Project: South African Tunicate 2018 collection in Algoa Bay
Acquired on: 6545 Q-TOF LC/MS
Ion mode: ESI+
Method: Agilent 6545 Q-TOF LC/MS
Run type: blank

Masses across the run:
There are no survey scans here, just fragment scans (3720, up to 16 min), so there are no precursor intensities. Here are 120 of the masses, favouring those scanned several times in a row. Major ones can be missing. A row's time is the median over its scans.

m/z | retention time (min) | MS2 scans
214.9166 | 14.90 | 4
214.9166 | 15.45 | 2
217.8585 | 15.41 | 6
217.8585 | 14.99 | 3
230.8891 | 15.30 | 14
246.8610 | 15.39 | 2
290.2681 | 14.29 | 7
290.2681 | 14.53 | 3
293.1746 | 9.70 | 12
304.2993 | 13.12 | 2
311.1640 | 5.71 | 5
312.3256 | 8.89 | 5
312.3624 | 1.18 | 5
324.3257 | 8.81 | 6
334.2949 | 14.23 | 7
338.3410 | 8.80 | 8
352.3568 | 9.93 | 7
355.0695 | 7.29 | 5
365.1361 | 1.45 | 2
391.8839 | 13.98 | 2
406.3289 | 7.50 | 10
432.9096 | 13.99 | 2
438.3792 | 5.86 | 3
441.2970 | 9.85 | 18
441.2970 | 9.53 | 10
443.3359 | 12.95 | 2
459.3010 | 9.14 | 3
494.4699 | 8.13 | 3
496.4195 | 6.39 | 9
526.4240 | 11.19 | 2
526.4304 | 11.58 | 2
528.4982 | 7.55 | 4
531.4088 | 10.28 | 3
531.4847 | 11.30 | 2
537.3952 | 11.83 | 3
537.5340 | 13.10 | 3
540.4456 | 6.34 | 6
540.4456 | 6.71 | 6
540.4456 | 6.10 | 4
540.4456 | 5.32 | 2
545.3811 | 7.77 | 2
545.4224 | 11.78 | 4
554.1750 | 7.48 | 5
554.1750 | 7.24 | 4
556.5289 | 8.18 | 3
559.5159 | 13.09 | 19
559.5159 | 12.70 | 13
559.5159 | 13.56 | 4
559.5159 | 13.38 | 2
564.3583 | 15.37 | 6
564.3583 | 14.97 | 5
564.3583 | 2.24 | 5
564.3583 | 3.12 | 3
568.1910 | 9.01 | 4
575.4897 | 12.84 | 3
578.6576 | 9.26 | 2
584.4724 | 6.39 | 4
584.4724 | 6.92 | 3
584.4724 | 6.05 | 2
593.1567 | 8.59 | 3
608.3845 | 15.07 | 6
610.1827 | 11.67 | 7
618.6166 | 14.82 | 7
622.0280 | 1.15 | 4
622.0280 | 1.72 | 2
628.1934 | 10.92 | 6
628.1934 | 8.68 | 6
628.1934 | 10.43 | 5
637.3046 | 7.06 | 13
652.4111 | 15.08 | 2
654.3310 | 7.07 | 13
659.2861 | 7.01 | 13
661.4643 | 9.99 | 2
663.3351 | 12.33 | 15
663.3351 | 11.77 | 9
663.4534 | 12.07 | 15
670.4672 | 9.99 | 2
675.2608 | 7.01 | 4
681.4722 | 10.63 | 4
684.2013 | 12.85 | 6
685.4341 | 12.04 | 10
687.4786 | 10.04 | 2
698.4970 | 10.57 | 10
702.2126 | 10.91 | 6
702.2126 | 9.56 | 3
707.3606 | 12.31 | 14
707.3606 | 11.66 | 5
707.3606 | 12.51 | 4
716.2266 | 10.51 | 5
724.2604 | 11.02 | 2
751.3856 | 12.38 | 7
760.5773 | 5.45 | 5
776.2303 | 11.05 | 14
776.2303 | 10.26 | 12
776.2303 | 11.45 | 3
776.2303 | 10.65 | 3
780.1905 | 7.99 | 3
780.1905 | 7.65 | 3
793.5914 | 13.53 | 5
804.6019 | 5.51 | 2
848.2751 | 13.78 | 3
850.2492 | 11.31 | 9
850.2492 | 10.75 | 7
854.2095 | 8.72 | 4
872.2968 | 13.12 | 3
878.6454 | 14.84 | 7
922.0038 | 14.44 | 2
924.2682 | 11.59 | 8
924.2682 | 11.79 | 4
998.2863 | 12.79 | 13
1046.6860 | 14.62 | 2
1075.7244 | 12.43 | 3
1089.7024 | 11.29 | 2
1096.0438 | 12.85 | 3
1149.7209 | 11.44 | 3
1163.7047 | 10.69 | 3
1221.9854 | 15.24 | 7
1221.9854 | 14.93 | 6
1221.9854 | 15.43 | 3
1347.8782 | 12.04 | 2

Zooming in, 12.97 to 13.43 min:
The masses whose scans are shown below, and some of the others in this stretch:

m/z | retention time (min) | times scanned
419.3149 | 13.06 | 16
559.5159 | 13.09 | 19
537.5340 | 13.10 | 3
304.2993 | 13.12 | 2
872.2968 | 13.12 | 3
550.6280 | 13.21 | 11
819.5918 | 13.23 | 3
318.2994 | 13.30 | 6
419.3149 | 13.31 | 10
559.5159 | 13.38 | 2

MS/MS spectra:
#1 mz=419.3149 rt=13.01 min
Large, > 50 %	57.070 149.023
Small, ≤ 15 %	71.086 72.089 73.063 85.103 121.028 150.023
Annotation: Putatively Diisononyl phthalate (C26H42O4, [M+H]+): CC(C)CCCCCCOC(=O)c1ccccc1C(=O)OCCCCCCC(C)C No standard was run, so an isomer is possible. Compound class: Benzenoids / Benzene and substituted derivatives.
Peaks:
- m/z 57.070 C4H9+
- m/z 71.086 C5H11+
- m/z 121.028 C7H5O2+
- m/z 149.023 C8H5O3+

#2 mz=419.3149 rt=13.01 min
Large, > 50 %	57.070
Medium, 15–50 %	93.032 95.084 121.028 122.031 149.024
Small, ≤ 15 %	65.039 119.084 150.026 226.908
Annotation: Formula C26H42O4, ion [M+H]+. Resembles Diisononyl phthalate (CC(C)CCCCCCOC(=O)c1ccccc1C(=O)OCCCCCCC(C)C) but not peak for peak; possibly an isomer. Belongs to Benzene and substituted derivatives.
Peaks:
- m/z 57.070 C4H9+
- m/z 65.039 C5H5+
- m/z 121.028 C7H5O2+
- m/z 149.024 C8H5O3+

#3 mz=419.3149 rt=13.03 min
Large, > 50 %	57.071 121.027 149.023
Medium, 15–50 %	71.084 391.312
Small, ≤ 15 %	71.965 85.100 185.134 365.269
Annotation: [M+H]+, C26H42O4, c1ccc(C(=O)OCCCCCCC(C)C)c(C(=O)OCCCCCCC(C)C)c1, Diisononyl phthalate [level 2] No standard was run, so an isomer is possible. Compound class: Benzene and substituted derivatives.
Peaks:
- m/z 57.071 C4H9+
- m/z 85.100 C6H13+
- m/z 149.023 C8H5O3+

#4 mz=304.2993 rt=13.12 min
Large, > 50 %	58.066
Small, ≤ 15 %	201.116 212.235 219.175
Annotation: Best ion formula, uncertain: C21H38N+. (p = 0.89).
Peaks:
- m/z 58.066 C3H8N+

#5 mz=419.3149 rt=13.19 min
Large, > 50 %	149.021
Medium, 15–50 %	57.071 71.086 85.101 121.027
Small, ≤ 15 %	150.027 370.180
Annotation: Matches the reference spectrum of Diisononyl phthalate. Formula C26H42O4, ion [M+H]+, structure CC(C)CCCCCCOC(=O)c1ccccc1C(=O)OCCCCCCC(C)C. The spectrum does not separate it from Maxacalcitol (C=C1C(=CC=C2CCCC3(C)C2CCC3C(C)OCCC(C)(C)O)CC(O)CC1O). Belongs to Benzenoids > Benzene and substituted derivatives.
Peaks:
- m/z 57.071 C4H9+
- m/z 71.086 C5H11+
- m/z 85.101 C6H13+

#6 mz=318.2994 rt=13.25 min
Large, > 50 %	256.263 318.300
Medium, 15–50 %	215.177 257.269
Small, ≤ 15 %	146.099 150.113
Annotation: Composition C18H40NO3+; not identified further. (p = 0.95).
Peaks:
- m/z 150.113 C6H16NO3+
- m/z 256.263 C16H34NO+ (loss of C2H6O2)
- m/z 318.300 precursor

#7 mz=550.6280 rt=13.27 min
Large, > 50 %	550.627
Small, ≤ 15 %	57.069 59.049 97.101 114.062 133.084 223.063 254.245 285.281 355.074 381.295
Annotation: Best ion formula, uncertain: C38H80N+.

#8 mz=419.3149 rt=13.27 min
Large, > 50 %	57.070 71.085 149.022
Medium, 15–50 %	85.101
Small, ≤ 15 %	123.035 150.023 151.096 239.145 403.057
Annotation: Small ions: 85.101 C6H13+, 71.085 C5H11+, 57.070 C4H9+.

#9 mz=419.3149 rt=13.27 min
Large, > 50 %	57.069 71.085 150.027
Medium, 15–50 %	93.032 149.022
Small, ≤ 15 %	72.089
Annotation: Composition C26H43O4+; not identified further. (p = 0.98). Class: Benzene and substituted derivatives. This scan alone may not settle the call.
Possible structures for C26H42O4 [M+H]+ (probability):
- Diisononyl phthalate, CC(C)CCCCCCOC(=O)c1ccccc1C(=O)OCCCCCCC(C)C: 23%
- Octyl decyl phthalate, CCCCCCCCCCOC(=O)c1ccccc1C(=O)OCCCCCCCC: 7%
- Dinonyl phthalate, CCCCCCCCCOC(=O)c1ccccc1C(=O)OCCCCCCCCC: 7%
- other: 63%
Peaks:
- m/z 57.069 C4H9+
- m/z 71.085 C5H11+
- m/z 149.022 C8H5O3+

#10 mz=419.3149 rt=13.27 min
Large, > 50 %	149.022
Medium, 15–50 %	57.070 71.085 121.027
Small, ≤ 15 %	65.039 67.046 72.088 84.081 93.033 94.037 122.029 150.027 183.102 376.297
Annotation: Small ions: 84.081 C5H10N+, 71.085 C5H11+, 65.039 C5H5+, 57.070 C4H9+.

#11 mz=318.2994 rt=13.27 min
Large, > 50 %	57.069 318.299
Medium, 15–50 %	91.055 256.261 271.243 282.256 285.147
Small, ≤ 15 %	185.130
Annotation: Best ion formula, uncertain: C18H40NO3+. (p = 0.58).
Possible structures for C18H36O3 [M+NH4]+ (probability):
- 2-hydroxyoctadecanoate, CCCCCCCCCCCCCCCCC(O)C(=O)O: 13%
- other: 87%
Peaks:
- m/z 57.069 C4H9+
- m/z 91.055 C7H7+
- m/z 318.299 precursor

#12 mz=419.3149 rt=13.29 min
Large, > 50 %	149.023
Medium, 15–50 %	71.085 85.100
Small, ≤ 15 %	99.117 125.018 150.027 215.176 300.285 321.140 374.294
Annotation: Small ions: 99.117 C7H15+, 85.100 C6H13+, 71.085 C5H11+.

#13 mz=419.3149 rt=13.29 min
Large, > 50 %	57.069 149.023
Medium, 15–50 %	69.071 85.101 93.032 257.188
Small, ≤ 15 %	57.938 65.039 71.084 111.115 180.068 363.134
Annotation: Likely formula C26H42O4 ([M+H]+, ion C26H43O4+). (p = 0.90). Class: Benzene and substituted derivatives. This scan alone may not settle the call.
Possible structures for C26H42O4 [M+H]+ (probability):
- Diisononyl phthalate, CC(C)CCCCCCOC(=O)c1ccccc1C(=O)OCCCCCCC(C)C: 20%
- Bis(3,5,5-trimethylhexyl) phthalate, CC(CCOC(=O)c1ccccc1C(=O)OCCC(C)CC(C)(C)C)CC(C)(C)C: 5%
- Octyl decyl phthalate, CCCCCCCCCCOC(=O)c1ccccc1C(=O)OCCCCCCCC: 3%
- other: 72%
Peaks:
- m/z 57.069 C4H9+
- m/z 65.039 C5H5+
- m/z 85.101 C6H13+
- m/z 149.023 C8H5O3+

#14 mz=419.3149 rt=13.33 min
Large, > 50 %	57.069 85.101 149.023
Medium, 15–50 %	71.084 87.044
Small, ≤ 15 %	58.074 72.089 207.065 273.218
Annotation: Formula candidates: C26H43O4+ 0.80. The first would be C26H42O4 as [M+H]+. If C26H43O4+: peaks explained: 207.065 C11H11O4+, 149.023 C8H5O3+, 87.044 C4H7O2+, 85.101 C6H13+, 57.069 C4H9+. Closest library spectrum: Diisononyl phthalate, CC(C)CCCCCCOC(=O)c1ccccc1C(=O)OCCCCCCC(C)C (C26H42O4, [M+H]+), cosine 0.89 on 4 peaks; too weak to name it.

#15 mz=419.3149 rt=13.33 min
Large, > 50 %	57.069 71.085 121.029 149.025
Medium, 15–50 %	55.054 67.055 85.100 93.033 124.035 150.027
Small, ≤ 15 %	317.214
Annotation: Tentatively Diisononyl phthalate, CC(C)CCCCCCOC(=O)c1ccccc1C(=O)OCCCCCCC(C)C or a related isomer (C26H42O4, [M+H]+). (p = 0.58). Class: Benzene and substituted derivatives.
Peaks:
- m/z 55.054 C4H7+
- m/z 57.069 C4H9+
- m/z 71.085 C5H11+
- m/z 85.100 C6H13+
- m/z 93.033 C6H5O+
- m/z 121.029 C7H5O2+

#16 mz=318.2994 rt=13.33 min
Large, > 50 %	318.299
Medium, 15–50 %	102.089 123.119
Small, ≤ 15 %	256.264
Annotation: Best ion formula, uncertain: C18H40NO3+.

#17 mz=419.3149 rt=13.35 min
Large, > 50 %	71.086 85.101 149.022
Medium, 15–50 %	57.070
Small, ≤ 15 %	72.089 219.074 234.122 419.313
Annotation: Small ions: 85.101 C6H13+, 71.086 C5H11+, 57.070 C4H9+.

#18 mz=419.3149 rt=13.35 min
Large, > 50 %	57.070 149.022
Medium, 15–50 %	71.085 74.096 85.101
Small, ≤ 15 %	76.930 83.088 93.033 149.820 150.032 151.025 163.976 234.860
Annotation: Likely formula C26H42O4 ([M+H]+, ion C26H43O4+). (p = 0.81). Class: Benzene and substituted derivatives. This scan alone may not settle the call.
Possible structures for C26H42O4 [M+H]+ (probability):
- Octyl decyl phthalate, CCCCCCCCCCOC(=O)c1ccccc1C(=O)OCCCCCCCC: 8%
- Dinonyl phthalate, CCCCCCCCCOC(=O)c1ccccc1C(=O)OCCCCCCCCC: 5%
- Diisononyl phthalate, CC(C)CCCCCCOC(=O)c1ccccc1C(=O)OCCCCCCC(C)C: 5%
- other: 82%
Peaks:
- m/z 57.070 C4H9+
- m/z 71.085 C5H11+
- m/z 85.101 C6H13+
- m/z 93.033 C6H5O+
- m/z 150.032 C8H6O3+•

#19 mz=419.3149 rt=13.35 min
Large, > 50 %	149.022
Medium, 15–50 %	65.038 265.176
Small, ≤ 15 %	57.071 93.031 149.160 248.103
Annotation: Composition C26H43O4+; not identified further. Some main peaks are unassigned, so the spectrum may be mixed.

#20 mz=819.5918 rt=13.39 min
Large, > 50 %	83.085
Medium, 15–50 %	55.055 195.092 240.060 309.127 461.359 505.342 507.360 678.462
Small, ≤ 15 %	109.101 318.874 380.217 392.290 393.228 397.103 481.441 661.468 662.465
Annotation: Small ions: 109.101 C8H13+, 83.085 C6H11+, 55.055 C4H7+.

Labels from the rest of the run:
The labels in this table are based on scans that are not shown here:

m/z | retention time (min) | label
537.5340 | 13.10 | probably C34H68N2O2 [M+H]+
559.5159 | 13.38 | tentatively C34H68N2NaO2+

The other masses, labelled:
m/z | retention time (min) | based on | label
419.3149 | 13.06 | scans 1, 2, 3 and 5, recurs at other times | putatively Diisononyl phthalate or an isomer, C26H42O4 [M+H]+, usually a lab contaminant (perhaps background, or a peak's tail)
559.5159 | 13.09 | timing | probably [M+Na]+ of the molecule that gives 537.5340 (C34H68N2O2)
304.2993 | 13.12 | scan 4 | tentatively C21H38N+
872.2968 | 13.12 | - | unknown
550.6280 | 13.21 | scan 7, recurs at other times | tentatively C38H80N+ (perhaps background, or a peak's tail)
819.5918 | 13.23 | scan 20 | unknown
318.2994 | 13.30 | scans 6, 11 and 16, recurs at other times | C18H40NO3+ (perhaps background, or a peak's tail)
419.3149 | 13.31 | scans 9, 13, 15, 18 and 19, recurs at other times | tentatively Diisononyl phthalate or an isomer, C26H42O4 [M+H]+, usually a lab contaminant (perhaps background, or a peak's tail)

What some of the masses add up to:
- At 13.10 min, 2 masses probably come from one molecule, C34H68N2O2: 537.5340 [M+H]+ and 559.5159 [M+Na]+.